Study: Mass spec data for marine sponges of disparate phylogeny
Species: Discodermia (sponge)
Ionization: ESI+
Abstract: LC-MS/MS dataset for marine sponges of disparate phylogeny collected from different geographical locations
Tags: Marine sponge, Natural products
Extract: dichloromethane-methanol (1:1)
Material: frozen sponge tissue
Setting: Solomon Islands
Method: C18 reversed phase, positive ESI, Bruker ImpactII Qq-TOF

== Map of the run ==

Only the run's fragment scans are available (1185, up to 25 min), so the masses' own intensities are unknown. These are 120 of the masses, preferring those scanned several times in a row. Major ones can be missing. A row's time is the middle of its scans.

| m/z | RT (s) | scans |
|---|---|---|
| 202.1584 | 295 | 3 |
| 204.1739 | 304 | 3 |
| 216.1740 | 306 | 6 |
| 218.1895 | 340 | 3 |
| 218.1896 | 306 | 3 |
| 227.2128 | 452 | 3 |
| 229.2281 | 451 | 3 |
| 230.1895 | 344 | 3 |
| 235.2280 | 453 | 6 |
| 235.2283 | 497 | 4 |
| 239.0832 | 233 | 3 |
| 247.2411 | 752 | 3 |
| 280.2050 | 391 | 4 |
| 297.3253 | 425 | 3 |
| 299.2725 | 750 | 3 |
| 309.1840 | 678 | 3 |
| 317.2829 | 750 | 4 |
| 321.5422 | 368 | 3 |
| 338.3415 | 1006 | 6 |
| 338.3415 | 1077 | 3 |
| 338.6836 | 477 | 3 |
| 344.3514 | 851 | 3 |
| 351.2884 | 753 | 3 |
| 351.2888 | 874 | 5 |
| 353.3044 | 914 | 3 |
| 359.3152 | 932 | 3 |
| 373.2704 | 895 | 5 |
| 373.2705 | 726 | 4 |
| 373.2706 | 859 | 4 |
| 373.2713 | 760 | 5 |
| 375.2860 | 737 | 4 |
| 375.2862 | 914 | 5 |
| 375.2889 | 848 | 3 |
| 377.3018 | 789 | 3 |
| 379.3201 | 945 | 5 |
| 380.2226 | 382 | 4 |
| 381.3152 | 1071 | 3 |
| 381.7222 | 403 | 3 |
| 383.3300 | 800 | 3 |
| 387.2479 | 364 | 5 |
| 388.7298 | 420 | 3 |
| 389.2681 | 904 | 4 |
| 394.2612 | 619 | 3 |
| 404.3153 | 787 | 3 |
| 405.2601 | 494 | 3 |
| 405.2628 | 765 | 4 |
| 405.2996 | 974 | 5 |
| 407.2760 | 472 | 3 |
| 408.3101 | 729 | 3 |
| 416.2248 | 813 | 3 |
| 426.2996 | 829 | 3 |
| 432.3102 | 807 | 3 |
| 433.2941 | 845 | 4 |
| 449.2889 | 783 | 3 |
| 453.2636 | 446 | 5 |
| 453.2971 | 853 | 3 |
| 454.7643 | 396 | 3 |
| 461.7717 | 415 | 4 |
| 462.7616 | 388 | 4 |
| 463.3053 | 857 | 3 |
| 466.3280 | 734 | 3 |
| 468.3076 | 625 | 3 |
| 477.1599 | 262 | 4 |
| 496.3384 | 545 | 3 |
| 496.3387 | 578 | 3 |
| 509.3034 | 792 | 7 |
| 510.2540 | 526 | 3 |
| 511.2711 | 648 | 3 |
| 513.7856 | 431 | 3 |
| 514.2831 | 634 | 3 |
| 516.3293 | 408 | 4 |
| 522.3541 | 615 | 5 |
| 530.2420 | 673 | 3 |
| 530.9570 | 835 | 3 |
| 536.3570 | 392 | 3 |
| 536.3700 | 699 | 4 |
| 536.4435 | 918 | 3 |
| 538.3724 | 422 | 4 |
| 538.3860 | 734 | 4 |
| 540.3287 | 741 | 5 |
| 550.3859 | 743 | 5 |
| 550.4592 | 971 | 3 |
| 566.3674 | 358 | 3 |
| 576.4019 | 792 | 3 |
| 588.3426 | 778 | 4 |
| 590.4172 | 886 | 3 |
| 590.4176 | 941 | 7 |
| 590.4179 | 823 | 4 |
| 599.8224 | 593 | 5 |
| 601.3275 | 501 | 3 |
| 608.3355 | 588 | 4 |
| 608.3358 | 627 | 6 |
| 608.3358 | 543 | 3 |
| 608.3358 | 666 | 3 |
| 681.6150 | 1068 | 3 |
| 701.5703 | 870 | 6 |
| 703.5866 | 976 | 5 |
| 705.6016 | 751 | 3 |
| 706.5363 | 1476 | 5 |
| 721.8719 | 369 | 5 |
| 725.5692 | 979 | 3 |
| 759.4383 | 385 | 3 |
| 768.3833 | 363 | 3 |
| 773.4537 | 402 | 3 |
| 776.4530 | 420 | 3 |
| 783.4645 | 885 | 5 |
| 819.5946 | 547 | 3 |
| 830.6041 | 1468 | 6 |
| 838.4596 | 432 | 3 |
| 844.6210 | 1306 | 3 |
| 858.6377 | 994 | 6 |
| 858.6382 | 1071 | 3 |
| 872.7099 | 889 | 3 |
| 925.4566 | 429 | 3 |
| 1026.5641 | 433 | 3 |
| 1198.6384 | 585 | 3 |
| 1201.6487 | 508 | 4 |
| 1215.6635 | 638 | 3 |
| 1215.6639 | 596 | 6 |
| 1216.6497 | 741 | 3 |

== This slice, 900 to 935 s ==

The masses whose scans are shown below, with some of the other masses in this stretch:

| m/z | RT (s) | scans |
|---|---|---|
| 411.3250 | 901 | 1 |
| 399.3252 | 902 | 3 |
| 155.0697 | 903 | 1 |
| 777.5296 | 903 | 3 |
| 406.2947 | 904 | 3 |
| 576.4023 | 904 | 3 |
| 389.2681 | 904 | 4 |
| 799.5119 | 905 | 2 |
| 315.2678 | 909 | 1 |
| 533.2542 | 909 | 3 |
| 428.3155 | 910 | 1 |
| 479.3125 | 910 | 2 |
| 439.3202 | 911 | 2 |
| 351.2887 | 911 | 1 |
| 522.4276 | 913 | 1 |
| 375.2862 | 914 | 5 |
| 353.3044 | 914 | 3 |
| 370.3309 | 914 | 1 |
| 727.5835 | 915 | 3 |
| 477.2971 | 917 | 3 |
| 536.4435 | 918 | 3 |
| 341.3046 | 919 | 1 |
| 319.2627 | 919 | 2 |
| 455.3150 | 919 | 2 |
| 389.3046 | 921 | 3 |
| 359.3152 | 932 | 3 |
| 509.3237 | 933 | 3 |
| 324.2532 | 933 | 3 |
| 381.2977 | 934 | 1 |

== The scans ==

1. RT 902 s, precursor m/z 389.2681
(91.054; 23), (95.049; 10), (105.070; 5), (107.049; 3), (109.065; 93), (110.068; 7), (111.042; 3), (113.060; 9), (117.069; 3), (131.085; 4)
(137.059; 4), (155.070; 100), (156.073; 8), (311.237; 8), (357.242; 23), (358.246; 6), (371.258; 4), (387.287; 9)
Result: Fragments: 357.242 C23H33O3+, 155.070 C8H11O3+, 109.065 C7H9O+, 91.054 C7H7+. The ion is C24H37O4+.

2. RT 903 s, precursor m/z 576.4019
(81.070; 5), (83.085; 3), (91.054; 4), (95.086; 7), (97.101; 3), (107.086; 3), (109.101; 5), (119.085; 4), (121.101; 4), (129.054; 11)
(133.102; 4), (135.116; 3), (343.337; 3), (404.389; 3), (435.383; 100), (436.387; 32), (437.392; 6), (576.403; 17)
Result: Peaks explained: 129.054 C6H9O3+, 95.086 C7H11+. Ion C30H59NO7P+, likely [M+H]+ of C30H58NO7P; structure open. Likely class: Glycerophospholipids.

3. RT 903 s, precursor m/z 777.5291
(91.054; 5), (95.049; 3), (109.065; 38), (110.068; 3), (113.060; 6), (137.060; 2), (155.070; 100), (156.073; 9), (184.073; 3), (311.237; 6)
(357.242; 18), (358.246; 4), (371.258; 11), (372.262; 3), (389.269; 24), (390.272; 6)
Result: Ion C48H73O8+, likely [2M+H]+ of C24H36O4; structure open. This ion alone may not settle the call.

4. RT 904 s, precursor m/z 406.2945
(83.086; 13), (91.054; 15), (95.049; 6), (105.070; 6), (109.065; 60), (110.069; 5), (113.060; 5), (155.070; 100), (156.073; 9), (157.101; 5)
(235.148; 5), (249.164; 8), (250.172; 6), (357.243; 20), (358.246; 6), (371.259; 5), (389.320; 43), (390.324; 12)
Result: Elutes with scan 3, and together they fit one molecule, C24H36O4, as [2M+H]+ there and [M+NH4]+ here. Fragment formulas: 155.070 C8H11O3+, 109.065 C7H9O+, 91.054 C7H7+, 83.086 C6H11+. Tentatively CC1(CCCCCCCCCCc2ccccc2)CC2(C)OC(=O)CC2OO1 or a related isomer (C24H36O4, [M+NH4]+).
Ranked candidates for C24H36O4 [M+NH4]+: CC1(CCCCCCCCCCc2ccccc2)CC2(C)OC(=O)CC2OO1 40%; not listed 60%

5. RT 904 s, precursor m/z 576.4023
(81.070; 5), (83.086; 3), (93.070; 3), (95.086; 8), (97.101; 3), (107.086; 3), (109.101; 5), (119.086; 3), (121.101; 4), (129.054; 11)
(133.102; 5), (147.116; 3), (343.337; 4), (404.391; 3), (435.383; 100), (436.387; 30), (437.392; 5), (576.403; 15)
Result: The ion is C30H59NO7P+. Likely class: Glycerophospholipids.

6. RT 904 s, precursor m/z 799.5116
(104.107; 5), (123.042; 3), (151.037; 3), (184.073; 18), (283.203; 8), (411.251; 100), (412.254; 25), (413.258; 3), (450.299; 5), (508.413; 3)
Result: Comes out with scan 4, and the two masses fit one molecule, C24H36O4, as [M+NH4]+ there and [2M+Na]+ here. That would make the ion C48H72NaO8+.

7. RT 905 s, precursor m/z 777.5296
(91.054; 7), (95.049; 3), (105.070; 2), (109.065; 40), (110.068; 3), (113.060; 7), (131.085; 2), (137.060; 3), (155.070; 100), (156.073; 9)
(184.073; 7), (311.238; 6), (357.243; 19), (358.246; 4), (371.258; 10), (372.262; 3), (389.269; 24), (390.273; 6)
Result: Comes out with scan 4, and together they fit one molecule, C24H36O4, as [M+NH4]+ there and [2M+H]+ here. That would make the ion C48H73O8+.

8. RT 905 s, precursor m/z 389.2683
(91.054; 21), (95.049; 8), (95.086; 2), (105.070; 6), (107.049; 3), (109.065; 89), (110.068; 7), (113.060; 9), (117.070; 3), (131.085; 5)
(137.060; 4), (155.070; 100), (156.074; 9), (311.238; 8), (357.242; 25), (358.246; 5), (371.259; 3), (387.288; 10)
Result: Comes out with scan 4, and the two masses fit one molecule, C24H36O4, as [M+NH4]+ there and [M+H]+ here. That would make the ion C24H37O4+.

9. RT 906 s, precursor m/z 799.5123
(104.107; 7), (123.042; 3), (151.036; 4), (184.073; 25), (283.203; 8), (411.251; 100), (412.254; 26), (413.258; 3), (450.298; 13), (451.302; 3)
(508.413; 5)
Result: Comes out with scan 4, and the two masses fit one molecule, C24H36O4, as [M+NH4]+ there and [2M+Na]+ here. The ion is then C48H72NaO8+.

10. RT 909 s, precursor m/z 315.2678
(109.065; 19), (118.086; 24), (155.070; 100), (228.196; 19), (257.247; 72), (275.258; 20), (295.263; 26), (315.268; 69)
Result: The ion is C22H35O+. A better scan would help confirm this. Much of the strong signal is not assigned to this ion.

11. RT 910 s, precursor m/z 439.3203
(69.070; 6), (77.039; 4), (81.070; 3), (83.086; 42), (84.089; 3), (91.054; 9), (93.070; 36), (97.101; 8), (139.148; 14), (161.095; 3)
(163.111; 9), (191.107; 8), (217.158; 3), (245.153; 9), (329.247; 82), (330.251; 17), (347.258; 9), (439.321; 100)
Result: Fragments: 329.247 C22H33O2+, 83.086 C6H11+. Ion formula probably C29H43O3+.

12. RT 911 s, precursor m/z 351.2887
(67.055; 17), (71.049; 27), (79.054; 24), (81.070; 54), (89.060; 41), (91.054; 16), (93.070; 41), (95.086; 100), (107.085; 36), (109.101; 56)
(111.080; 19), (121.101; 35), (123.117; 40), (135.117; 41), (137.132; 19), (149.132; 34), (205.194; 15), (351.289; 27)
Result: The ion is C22H39O3+.

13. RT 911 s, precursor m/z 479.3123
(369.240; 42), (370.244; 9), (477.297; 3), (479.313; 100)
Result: Ion formula probably C29H44NaO4+. This ion alone may not settle the call.

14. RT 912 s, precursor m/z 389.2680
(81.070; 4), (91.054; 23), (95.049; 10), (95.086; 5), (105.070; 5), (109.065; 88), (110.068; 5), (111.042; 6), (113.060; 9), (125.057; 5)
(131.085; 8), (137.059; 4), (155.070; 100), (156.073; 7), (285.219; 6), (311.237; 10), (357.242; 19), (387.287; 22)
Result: Comes out with scan 4, and together they fit one molecule, C24H36O4, as [M+NH4]+ there and [M+H]+ here. That would make the ion C24H37O4+.

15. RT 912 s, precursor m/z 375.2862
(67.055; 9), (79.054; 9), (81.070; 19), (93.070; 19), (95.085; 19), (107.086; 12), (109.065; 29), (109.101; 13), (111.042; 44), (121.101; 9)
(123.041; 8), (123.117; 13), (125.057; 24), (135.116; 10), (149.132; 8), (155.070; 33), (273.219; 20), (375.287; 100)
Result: Assigned ions: 155.070 C8H11O3+, 111.042 C4H8NaO2+. Ion C22H40NaO3+, likely [M+Na]+ of C22H40O3; structure open.

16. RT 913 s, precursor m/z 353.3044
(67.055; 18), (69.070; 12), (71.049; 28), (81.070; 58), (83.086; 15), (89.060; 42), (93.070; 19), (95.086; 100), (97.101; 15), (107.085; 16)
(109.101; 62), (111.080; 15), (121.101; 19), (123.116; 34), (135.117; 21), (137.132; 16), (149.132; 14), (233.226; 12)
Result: Comes out with scan 15, and together they fit one molecule, C22H40O3, as [M+Na]+ there and [M+H]+ here. The ion is then C22H41O3+.

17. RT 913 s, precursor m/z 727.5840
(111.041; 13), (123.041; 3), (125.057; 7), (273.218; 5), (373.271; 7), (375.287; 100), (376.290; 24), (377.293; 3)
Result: Comes out with scan 15, and together they fit one molecule, C22H40O3, as [M+Na]+ there and [2M+Na]+ here. Likely CC(=O)OCCC(C)CCC1C(C)(O)CCC2C(C)(C)CCCC21C or a close isomer (C22H40O3, [2M+Na]+). This ion alone may not settle the call.

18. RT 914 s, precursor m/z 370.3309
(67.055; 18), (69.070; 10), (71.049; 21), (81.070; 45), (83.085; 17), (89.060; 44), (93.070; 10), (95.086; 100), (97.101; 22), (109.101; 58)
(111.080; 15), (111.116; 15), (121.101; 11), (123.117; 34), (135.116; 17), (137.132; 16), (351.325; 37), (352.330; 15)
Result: Appears at about the same time as scan 17, and the two masses fit one molecule, C22H40O3, as [2M+Na]+ there and [M+NH4]+ here. The ion is then C22H44NO3+.

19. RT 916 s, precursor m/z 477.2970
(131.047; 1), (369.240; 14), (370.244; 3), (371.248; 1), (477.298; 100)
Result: Fragment formulas: 369.240 C24H33O3+, 131.047 C7H8NaO+. Ion C29H42NaO4+, likely [M+Na]+ of C29H42O4; structure open.

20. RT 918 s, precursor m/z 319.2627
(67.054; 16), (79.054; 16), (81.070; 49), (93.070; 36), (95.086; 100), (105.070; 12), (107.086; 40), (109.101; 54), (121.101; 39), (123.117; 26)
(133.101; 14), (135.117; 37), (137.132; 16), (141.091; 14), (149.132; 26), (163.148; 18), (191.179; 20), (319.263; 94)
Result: The ion is C21H35O2+.

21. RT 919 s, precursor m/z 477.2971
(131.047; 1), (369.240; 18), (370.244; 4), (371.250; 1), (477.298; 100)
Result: Ion C29H42NaO4+, likely [M+Na]+ of C29H42O4; structure open.

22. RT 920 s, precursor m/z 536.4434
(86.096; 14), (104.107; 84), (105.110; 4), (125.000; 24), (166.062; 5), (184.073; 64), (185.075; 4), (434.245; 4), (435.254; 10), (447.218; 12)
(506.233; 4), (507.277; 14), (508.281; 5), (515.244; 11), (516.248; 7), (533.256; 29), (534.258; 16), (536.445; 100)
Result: Small ions: 104.107 C5H14NO+, 86.096 C5H12N+. Commonly read as 104.107 (choline), though other structures fit.

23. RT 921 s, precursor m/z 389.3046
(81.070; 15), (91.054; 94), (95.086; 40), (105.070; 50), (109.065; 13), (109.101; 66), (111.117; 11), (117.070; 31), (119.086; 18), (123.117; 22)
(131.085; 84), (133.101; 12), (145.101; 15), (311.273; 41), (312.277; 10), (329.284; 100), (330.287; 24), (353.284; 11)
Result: The ion is C25H41O3+.

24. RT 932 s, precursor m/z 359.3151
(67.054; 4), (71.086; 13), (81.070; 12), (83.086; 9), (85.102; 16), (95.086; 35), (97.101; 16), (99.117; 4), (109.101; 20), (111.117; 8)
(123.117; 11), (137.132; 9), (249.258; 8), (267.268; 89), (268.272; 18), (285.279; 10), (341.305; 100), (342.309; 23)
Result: Assigned product ions: 109.101 C8H13+, 97.101 C7H13+, 95.086 C7H11+, 85.102 C6H13+, 81.070 C6H9+, 71.086 C5H11+. Probably MG 18:0, C21H42O4, as [M+H]+.

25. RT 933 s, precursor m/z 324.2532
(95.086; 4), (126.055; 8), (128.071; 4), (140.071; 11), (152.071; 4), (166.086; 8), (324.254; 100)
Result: Ion C19H34NO3+, likely [M+H]+ of C19H33NO3; structure open. Likely class: Pyrrolidines.
Ranked candidates for C19H33NO3 [M+H]+: Melophlin O, CCC(C)CCCCCCCCC(O)=C1C(=O)C(C)N(C)C1=O 15%; Melophlin N, CC(C)CCCCCCCCCC(O)=C1C(=O)C(C)N(C)C1=O 12%; Melophlin C, CCCCCCCC(C)CCCC(O)=C1C(=O)C(C)N(C)C1=O 9%; melophlin B, CCCCCCCCC(C)CCC(O)=C1C(=O)C(C)N(C)C1=O 6%; not listed 58%

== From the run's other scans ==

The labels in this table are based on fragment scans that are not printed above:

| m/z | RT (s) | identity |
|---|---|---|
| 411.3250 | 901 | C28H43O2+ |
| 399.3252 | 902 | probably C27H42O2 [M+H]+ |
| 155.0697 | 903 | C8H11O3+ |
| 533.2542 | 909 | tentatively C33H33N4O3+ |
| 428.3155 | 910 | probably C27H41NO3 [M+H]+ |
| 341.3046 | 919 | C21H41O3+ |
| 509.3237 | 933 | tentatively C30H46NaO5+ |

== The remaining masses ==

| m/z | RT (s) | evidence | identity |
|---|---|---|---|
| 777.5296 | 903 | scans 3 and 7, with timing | probably [2M+H]+ of the molecule that gives 406.2947 (tentatively CC1(CCCCCCCCCCc2ccccc2)CC2(C)OC(=O)CC2OO1 or an isomer) |
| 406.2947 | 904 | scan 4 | tentatively CC1(CCCCCCCCCCc2ccccc2)CC2(C)OC(=O)CC2OO1 or an isomer, C24H36O4 [M+NH4]+ |
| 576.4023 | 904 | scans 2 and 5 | probably C30H58NO7P [M+H]+ |
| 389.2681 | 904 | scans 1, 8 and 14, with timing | probably [M+H]+ of the molecule that gives 406.2947 (tentatively CC1(CCCCCCCCCCc2ccccc2)CC2(C)OC(=O)CC2OO1 or an isomer) |
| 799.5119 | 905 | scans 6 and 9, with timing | probably [2M+Na]+ of the molecule that gives 406.2947 (tentatively CC1(CCCCCCCCCCc2ccccc2)CC2(C)OC(=O)CC2OO1 or an isomer) |
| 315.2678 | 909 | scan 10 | probably C22H35O+ (the spectrum may be mixed) |
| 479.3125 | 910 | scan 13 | tentatively C29H44NaO4+ |
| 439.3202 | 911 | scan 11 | tentatively C29H43O3+ |
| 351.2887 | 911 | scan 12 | C22H39O3+ |
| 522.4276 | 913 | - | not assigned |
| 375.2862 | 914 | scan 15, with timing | probably [M+Na]+ of the molecule that gives 727.5835 (likely CC(=O)OCCC(C)CCC1C(C)(O)CCC2C(C)(C)CCCC21C or an isomer) |
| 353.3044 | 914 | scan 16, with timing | probably [M+H]+ of the molecule that gives 727.5835 (likely CC(=O)OCCC(C)CCC1C(C)(O)CCC2C(C)(C)CCCC21C or an isomer) |
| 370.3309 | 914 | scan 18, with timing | probably [M+NH4]+ of the molecule that gives 727.5835 (likely CC(=O)OCCC(C)CCC1C(C)(O)CCC2C(C)(C)CCCC21C or an isomer) |
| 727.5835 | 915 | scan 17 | likely CC(=O)OCCC(C)CCC1C(C)(O)CCC2C(C)(C)CCCC21C or an isomer, C22H40O3 [2M+Na]+ |
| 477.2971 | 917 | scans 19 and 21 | probably C29H42O4 [M+Na]+ |
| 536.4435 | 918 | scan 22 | not assigned |
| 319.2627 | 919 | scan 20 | C21H35O2+ |
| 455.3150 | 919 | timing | probably [M+H]+ of the molecule that gives 477.2971 (C29H42O4) |
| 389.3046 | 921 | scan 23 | C25H41O3+ |
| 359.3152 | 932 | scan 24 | likely MG 18:0, C21H42O4 [M+H]+ |
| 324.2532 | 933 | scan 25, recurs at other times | probably C19H33NO3 [M+H]+ (perhaps background, or a peak's tail) |
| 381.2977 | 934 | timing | probably [M+Na]+ of the molecule that gives 359.3152 (likely MG 18:0) |

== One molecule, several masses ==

- At 904 s, 4 masses probably come from one molecule, tentatively CC1(CCCCCCCCCCc2ccccc2)CC2(C)OC(=O)CC2OO1 or an isomer (C24H36O4): 406.2947 [M+NH4]+, 389.2681 [M+H]+, 777.5296 [2M+H]+ and 799.5119 [2M+Na]+.
- At 915 s, 4 masses probably come from one molecule, likely CC(=O)OCCC(C)CCC1C(C)(O)CCC2C(C)(C)CCCC21C or an isomer (C22H40O3): 727.5835 [2M+Na]+, 353.3044 [M+H]+, 375.2862 [M+Na]+ and 370.3309 [M+NH4]+.
- At 917 s, 2 masses probably come from one molecule, C29H42O4: 477.2971 [M+Na]+ and 455.3150 [M+H]+.
- At 932 s, 2 masses probably come from one molecule, likely MG 18:0 (C21H42O4): 359.3152 [M+H]+ and 381.2977 [M+Na]+.